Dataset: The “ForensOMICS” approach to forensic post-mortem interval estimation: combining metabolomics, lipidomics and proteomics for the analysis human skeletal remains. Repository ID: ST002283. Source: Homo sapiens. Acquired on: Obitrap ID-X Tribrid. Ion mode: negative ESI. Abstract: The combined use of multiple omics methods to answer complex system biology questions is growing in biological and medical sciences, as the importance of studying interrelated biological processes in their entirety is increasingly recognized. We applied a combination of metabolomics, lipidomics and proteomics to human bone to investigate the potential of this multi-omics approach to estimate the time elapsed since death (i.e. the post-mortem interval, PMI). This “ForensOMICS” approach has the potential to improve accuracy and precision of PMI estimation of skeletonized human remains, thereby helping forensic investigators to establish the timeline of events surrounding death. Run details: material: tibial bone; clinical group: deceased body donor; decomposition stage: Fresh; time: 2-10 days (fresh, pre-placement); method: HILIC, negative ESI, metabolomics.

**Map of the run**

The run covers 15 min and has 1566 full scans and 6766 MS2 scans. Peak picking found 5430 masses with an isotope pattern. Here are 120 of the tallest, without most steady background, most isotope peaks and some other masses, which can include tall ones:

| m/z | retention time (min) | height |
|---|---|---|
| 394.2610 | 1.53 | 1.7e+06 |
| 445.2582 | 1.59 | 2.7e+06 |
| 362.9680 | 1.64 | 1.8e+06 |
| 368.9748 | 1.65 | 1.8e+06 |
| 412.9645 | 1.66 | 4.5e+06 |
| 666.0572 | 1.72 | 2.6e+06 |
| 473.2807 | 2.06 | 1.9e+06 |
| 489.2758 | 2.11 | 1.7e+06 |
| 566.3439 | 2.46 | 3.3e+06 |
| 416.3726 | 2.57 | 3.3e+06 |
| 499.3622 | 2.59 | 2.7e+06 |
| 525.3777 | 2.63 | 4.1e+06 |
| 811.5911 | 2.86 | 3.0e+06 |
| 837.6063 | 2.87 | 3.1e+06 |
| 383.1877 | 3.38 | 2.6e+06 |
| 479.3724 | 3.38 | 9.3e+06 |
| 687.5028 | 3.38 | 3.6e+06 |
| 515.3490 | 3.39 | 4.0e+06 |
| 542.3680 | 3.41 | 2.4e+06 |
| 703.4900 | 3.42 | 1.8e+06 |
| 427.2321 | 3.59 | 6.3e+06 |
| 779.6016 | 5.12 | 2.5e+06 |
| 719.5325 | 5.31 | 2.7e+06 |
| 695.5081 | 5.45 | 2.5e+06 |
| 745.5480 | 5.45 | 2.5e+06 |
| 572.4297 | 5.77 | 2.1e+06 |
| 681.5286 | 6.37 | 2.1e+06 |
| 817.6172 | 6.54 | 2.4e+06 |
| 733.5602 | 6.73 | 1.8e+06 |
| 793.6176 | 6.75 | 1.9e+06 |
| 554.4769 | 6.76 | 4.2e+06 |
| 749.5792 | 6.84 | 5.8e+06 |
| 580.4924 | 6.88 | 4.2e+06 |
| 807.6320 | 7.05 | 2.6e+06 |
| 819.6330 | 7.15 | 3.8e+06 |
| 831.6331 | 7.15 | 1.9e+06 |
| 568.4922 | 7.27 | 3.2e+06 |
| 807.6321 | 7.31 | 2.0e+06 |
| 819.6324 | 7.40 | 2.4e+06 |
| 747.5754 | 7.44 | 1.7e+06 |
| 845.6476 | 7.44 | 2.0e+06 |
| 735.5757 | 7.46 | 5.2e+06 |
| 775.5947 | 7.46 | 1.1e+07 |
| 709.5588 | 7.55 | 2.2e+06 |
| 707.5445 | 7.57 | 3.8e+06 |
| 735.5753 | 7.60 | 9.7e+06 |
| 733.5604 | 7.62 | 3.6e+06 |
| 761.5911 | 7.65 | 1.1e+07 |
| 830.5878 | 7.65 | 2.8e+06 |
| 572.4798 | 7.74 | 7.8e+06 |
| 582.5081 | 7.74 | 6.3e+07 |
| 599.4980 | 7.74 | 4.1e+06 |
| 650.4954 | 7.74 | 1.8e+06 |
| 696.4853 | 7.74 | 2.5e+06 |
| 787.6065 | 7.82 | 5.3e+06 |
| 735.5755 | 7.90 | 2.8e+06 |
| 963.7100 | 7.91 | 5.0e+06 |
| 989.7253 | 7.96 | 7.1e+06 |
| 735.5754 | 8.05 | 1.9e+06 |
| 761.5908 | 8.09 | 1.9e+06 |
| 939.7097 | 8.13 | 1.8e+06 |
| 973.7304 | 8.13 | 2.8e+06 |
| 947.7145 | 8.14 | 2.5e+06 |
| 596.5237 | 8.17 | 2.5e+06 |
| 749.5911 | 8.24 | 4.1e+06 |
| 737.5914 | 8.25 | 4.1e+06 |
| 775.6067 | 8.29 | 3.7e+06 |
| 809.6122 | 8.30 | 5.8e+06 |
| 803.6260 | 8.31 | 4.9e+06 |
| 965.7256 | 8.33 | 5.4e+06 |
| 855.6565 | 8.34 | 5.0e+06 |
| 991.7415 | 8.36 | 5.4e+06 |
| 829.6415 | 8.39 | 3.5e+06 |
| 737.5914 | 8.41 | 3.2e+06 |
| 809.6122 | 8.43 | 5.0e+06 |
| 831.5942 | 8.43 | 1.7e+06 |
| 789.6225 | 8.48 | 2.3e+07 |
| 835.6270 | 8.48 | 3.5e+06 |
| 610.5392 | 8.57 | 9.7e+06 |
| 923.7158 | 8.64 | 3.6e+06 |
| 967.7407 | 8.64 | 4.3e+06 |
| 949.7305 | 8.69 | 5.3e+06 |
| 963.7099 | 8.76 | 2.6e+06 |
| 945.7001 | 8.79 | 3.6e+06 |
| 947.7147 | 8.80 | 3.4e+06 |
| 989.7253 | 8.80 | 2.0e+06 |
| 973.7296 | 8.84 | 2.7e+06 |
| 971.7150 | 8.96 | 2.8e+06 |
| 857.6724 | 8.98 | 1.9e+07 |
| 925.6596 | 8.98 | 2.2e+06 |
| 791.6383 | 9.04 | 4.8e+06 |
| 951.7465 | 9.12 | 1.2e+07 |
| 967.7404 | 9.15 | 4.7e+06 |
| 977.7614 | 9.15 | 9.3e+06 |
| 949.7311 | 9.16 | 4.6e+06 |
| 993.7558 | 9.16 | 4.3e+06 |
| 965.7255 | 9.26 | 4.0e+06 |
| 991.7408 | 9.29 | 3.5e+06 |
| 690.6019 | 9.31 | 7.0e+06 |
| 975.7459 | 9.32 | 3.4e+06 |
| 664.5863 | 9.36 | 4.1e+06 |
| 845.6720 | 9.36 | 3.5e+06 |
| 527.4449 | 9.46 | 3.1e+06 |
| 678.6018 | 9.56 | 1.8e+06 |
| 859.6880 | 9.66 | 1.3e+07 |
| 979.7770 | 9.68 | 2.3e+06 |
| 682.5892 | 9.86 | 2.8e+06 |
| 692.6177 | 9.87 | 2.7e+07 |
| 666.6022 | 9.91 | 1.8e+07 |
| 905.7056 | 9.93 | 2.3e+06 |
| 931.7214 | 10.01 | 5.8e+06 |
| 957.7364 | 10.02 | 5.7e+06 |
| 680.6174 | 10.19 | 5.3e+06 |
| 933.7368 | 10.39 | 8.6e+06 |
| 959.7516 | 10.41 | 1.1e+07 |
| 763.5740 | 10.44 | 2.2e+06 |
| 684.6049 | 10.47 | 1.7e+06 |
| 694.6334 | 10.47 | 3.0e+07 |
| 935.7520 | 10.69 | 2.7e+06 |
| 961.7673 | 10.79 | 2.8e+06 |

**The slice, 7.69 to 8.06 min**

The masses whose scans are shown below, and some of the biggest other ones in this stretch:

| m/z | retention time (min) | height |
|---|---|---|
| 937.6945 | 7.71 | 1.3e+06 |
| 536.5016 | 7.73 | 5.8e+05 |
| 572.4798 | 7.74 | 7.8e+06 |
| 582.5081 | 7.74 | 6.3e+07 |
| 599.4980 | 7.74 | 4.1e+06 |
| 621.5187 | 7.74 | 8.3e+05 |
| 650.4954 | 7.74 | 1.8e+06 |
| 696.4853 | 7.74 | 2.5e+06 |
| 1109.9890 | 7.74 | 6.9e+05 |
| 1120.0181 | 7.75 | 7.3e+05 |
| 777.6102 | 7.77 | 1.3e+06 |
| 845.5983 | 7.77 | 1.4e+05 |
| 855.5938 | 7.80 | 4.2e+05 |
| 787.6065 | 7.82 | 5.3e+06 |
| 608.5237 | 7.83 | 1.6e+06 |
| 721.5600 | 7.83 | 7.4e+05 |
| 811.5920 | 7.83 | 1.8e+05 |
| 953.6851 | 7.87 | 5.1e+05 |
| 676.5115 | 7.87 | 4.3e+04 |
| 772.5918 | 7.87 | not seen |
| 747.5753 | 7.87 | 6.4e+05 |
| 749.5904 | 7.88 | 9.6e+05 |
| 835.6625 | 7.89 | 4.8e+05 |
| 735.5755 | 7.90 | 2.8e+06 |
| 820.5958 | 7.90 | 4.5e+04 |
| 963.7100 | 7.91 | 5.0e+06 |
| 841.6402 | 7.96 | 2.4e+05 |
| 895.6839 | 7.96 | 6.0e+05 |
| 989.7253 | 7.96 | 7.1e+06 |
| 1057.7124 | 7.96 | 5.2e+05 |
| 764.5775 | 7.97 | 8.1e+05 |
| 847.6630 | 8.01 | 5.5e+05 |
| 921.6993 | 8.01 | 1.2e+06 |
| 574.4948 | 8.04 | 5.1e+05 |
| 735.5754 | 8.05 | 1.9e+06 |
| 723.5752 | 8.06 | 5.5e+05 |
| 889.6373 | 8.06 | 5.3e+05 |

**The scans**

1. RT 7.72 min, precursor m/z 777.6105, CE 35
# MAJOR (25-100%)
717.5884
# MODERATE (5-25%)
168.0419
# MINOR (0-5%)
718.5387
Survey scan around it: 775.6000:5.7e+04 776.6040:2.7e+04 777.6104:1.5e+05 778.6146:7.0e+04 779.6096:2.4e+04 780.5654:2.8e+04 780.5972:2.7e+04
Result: Lipid: SM 36:0;O2 (C41H85N2O6P, [M+HCOO]-).
Peak formulas, by exact mass:
  168.0419 C4H11NO4P-
  717.5884 C40H82N2O6P-

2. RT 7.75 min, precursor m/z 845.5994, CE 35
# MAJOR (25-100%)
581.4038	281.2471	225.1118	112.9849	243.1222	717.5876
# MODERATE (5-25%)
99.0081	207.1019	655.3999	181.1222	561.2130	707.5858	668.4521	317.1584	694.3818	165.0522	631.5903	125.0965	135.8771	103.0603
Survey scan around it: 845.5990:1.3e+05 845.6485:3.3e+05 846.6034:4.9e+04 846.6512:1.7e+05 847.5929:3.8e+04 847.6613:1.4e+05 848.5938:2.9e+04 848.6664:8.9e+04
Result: Comes out with scan 1, and together they fit one molecule, C41H85N2O6P, as [M+HCOO]- there and [M+HCOO+HCOONa]- here. The ion is then C43H87N2NaO10P-.
Peak formulas, by exact mass:
  112.9849 C2H2NaO4-
  125.0965 C8H13O-
  181.1222 C11H17O2-

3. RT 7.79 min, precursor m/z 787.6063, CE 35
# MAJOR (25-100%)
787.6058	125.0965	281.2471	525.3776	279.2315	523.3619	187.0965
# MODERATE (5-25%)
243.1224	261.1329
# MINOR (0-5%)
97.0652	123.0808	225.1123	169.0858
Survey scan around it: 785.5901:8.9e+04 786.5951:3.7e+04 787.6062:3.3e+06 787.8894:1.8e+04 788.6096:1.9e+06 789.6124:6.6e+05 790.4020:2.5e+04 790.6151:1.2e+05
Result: Best ion formula, uncertain: C48H83O8-.
Peak formulas, by exact mass:
  97.0652 C6H9O-
  125.0965 C8H13O-
  187.0965 C9H15O4-
  243.1224 C12H19O5-
  261.1329 C12H21O6-
  279.2315 C18H31O2-
  281.2471 C18H33O2-
  523.3619 C30H51O7-
  525.3776 C30H53O7-
  787.6058 precursor

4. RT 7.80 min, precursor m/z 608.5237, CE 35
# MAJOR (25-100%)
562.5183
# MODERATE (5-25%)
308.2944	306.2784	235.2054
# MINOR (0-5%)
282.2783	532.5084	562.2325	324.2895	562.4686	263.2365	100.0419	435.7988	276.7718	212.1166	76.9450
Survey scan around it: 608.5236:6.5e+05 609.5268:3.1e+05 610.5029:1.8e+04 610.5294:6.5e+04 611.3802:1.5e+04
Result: Ion formula C37H70NO5-; adduct and structure open. (p = 1.00).
Peak formulas, by exact mass:
  235.2054 C16H27O-
  282.2783 C18H36NO-
  306.2784 C20H36NO-
  308.2944 C20H38NO-
  562.5183 C36H68NO3-

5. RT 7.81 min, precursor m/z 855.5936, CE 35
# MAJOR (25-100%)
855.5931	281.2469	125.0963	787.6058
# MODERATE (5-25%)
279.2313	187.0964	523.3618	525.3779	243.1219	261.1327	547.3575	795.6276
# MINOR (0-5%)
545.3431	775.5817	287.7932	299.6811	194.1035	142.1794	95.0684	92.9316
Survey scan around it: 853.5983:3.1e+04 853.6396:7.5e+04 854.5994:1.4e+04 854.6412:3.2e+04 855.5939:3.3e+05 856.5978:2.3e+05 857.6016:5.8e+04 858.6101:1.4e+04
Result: Best ion formula, uncertain: C49H84NaO10-.
Peak formulas, by exact mass:
  125.0963 C8H13O-
  187.0964 C9H15O4-
  775.5817 C48H80NaO6-
  855.5931 precursor

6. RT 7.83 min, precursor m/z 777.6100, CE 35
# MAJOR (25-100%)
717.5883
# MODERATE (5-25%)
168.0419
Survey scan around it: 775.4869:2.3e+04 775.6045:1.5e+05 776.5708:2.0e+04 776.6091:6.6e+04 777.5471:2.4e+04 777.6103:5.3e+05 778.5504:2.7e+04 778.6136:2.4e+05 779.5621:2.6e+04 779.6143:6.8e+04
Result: [M+HCOO]- of SM 36:0;O2, C41H85N2O6P. (p = 0.91).
Peak formulas, by exact mass:
  168.0419 C4H11NO4P-
  717.5883 C40H82N2O6P-

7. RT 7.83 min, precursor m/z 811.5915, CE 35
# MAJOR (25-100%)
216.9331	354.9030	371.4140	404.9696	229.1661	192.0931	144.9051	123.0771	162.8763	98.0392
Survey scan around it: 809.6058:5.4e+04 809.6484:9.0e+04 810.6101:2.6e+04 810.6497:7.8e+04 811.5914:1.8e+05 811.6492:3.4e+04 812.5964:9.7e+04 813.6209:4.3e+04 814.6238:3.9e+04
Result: Best ion formula, uncertain: C43H85N2NaO8P-. This ion alone may not settle the call.

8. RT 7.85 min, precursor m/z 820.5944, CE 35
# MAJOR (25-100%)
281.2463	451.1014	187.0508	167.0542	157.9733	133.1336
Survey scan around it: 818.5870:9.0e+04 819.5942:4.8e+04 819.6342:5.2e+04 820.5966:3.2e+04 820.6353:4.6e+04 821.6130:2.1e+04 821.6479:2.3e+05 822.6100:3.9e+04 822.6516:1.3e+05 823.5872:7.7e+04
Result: Best ion formula, uncertain: C44H85NO10P-. (p = 0.89) Likely class: Glycerophospholipids. The selected precursor is its M+2 isotope peak. The spectrum may be mixed.

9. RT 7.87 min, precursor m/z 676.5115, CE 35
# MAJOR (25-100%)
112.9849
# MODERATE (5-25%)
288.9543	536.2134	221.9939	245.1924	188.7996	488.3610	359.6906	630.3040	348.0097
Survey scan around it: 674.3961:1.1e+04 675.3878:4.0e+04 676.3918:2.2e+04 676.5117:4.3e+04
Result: Ion formula C38H71NNaO7-; adduct and structure open. This ion alone may not settle the call. (p = 0.95).
Peak formulas, by exact mass:
  112.9849 C2H2NaO4-
  245.1924 C17H25O-
  488.3610 C26H50NO7-

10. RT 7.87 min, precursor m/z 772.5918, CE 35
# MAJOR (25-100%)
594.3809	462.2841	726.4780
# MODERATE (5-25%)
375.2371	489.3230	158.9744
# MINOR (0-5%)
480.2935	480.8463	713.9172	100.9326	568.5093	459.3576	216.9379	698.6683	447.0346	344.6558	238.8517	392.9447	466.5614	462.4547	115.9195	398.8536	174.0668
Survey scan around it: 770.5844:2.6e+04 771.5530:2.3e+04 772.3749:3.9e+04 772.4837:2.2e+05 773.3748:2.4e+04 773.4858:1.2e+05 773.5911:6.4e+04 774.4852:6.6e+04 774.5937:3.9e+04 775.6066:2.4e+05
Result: Best ion formula, uncertain: C43H82NO10-. A better scan would help confirm this. Much of the strong signal is not assigned to this ion.

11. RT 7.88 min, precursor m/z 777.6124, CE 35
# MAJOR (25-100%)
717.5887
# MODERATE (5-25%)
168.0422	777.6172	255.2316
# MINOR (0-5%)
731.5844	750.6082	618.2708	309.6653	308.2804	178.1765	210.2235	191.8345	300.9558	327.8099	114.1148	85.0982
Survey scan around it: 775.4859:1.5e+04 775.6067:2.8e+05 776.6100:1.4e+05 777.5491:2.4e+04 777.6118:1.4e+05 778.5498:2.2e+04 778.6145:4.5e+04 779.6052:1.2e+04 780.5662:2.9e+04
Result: Level 3: SM 36:0;O2 | C41H85N2O6P | [M+HCOO]-.
Peak formulas, by exact mass:
  168.0422 C4H11NO4P-
  255.2316 C16H31O2-
  717.5887 C40H82N2O6P-
  777.6172 precursor

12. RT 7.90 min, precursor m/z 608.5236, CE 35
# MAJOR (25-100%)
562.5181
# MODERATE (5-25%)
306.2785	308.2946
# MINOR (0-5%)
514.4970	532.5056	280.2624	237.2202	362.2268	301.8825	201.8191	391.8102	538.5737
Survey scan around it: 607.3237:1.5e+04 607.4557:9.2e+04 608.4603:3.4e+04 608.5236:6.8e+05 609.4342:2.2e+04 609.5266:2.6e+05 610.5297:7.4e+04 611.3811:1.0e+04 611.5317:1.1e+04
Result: Ion formula C37H70NO5-; adduct and structure open. (p = 1.00).
Peak formulas, by exact mass:
  237.2202 C16H29O-
  280.2624 C18H34NO-
  306.2785 C20H36NO-
  308.2946 C20H38NO-
  514.4970 C35H64NO-
  532.5056 C35H66NO2-
  562.5181 C36H68NO3-

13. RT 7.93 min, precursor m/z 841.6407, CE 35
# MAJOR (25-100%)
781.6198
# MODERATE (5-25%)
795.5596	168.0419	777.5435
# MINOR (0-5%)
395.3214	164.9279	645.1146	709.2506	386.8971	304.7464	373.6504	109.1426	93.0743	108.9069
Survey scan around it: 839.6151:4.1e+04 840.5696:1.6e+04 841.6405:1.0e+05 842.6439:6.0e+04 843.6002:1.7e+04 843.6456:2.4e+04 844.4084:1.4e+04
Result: The ion is best explained as C47H90N2O8P-.
Peak formulas, by exact mass:
  168.0419 C4H11NO4P-
  781.6198 C45H86N2O6P-

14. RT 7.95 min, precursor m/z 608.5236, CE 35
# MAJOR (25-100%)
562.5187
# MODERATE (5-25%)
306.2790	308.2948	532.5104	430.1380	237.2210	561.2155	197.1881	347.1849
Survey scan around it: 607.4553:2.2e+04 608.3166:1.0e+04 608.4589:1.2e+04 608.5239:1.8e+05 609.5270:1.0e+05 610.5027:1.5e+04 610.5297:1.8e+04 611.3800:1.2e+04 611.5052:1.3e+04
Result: Ion formula C37H70NO5-; adduct and structure open. (p = 1.00).
Peak formulas, by exact mass:
  237.2210 C16H29O-
  306.2790 C20H36NO-
  308.2948 C20H38NO-
  532.5104 C35H66NO2-
  562.5187 C36H68NO3-

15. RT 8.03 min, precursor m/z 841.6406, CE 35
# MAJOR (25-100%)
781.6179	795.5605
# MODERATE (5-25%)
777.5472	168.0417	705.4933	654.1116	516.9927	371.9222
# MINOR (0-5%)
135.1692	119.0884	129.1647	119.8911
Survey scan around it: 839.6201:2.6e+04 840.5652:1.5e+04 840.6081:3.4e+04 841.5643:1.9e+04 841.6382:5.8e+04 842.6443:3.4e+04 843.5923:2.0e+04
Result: Formula only (level 4): ion C47H90N2O8P-; adduct uncertain.
Peak formulas, by exact mass:
  129.1647 C9H21-
  168.0417 C4H11NO4P-
  781.6179 C45H86N2O6P-

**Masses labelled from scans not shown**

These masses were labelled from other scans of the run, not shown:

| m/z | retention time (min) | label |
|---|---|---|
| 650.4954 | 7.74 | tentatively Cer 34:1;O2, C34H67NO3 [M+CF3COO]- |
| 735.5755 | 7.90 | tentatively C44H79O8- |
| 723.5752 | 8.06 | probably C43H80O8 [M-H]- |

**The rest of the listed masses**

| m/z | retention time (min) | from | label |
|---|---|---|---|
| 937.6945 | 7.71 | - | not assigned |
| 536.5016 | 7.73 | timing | probably [M-H]- of the molecule that gives 650.4954 (tentatively Cer 34:1;O2) |
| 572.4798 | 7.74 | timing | probably [M+Cl]- of the molecule that gives 650.4954 (tentatively Cer 34:1;O2) |
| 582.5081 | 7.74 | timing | probably [M+HCOO]- of the molecule that gives 650.4954 (tentatively Cer 34:1;O2) |
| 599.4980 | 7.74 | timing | probably [M+NO3]- of the molecule that gives 650.4954 (tentatively Cer 34:1;O2) |
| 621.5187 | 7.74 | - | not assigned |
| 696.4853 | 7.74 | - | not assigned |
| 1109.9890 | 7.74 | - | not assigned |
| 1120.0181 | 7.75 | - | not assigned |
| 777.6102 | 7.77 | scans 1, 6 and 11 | SM 36:0;O2, C41H85N2O6P [M+HCOO]- |
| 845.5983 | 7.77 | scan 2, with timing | probably [M+HCOO+HCOONa]- of the molecule that gives 777.6102 (SM 36:0;O2) |
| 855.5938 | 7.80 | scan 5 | tentatively C49H84NaO10- |
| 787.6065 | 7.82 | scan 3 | tentatively C48H83O8- |
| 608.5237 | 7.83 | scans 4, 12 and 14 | C37H70NO5- |
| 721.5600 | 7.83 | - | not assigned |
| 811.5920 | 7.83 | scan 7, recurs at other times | tentatively C43H85N2NaO8P- (perhaps background, or a peak's tail) |
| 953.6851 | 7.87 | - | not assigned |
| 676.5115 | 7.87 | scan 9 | probably C38H71NNaO7- |
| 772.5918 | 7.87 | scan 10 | tentatively C43H82NO10- (the spectrum may be mixed) (not in the survey scan, so doubtful) |
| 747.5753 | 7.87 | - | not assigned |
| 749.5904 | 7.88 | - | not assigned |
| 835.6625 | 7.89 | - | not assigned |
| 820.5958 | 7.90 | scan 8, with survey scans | probably an isotope peak of 818.5872 |
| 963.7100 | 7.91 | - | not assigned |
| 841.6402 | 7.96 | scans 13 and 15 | C47H90N2O8P- |
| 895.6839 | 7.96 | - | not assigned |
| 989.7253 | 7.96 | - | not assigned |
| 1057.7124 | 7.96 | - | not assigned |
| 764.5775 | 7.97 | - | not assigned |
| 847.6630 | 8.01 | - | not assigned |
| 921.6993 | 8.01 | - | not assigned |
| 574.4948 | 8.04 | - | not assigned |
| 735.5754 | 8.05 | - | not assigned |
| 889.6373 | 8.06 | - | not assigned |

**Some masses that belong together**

- At 7.74 min, 5 masses probably come from one molecule, tentatively Cer 34:1;O2 (C34H67NO3): 650.4954 [M+CF3COO]-, 536.5016 [M-H]-, 582.5081 [M+HCOO]-, 572.4798 [M+Cl]- and 599.4980 [M+NO3]-.
- At 7.77 min, 2 masses probably come from one molecule, SM 36:0;O2 (C41H85N2O6P): 777.6102 [M+HCOO]- and 845.5983 [M+HCOO+HCOONa]-.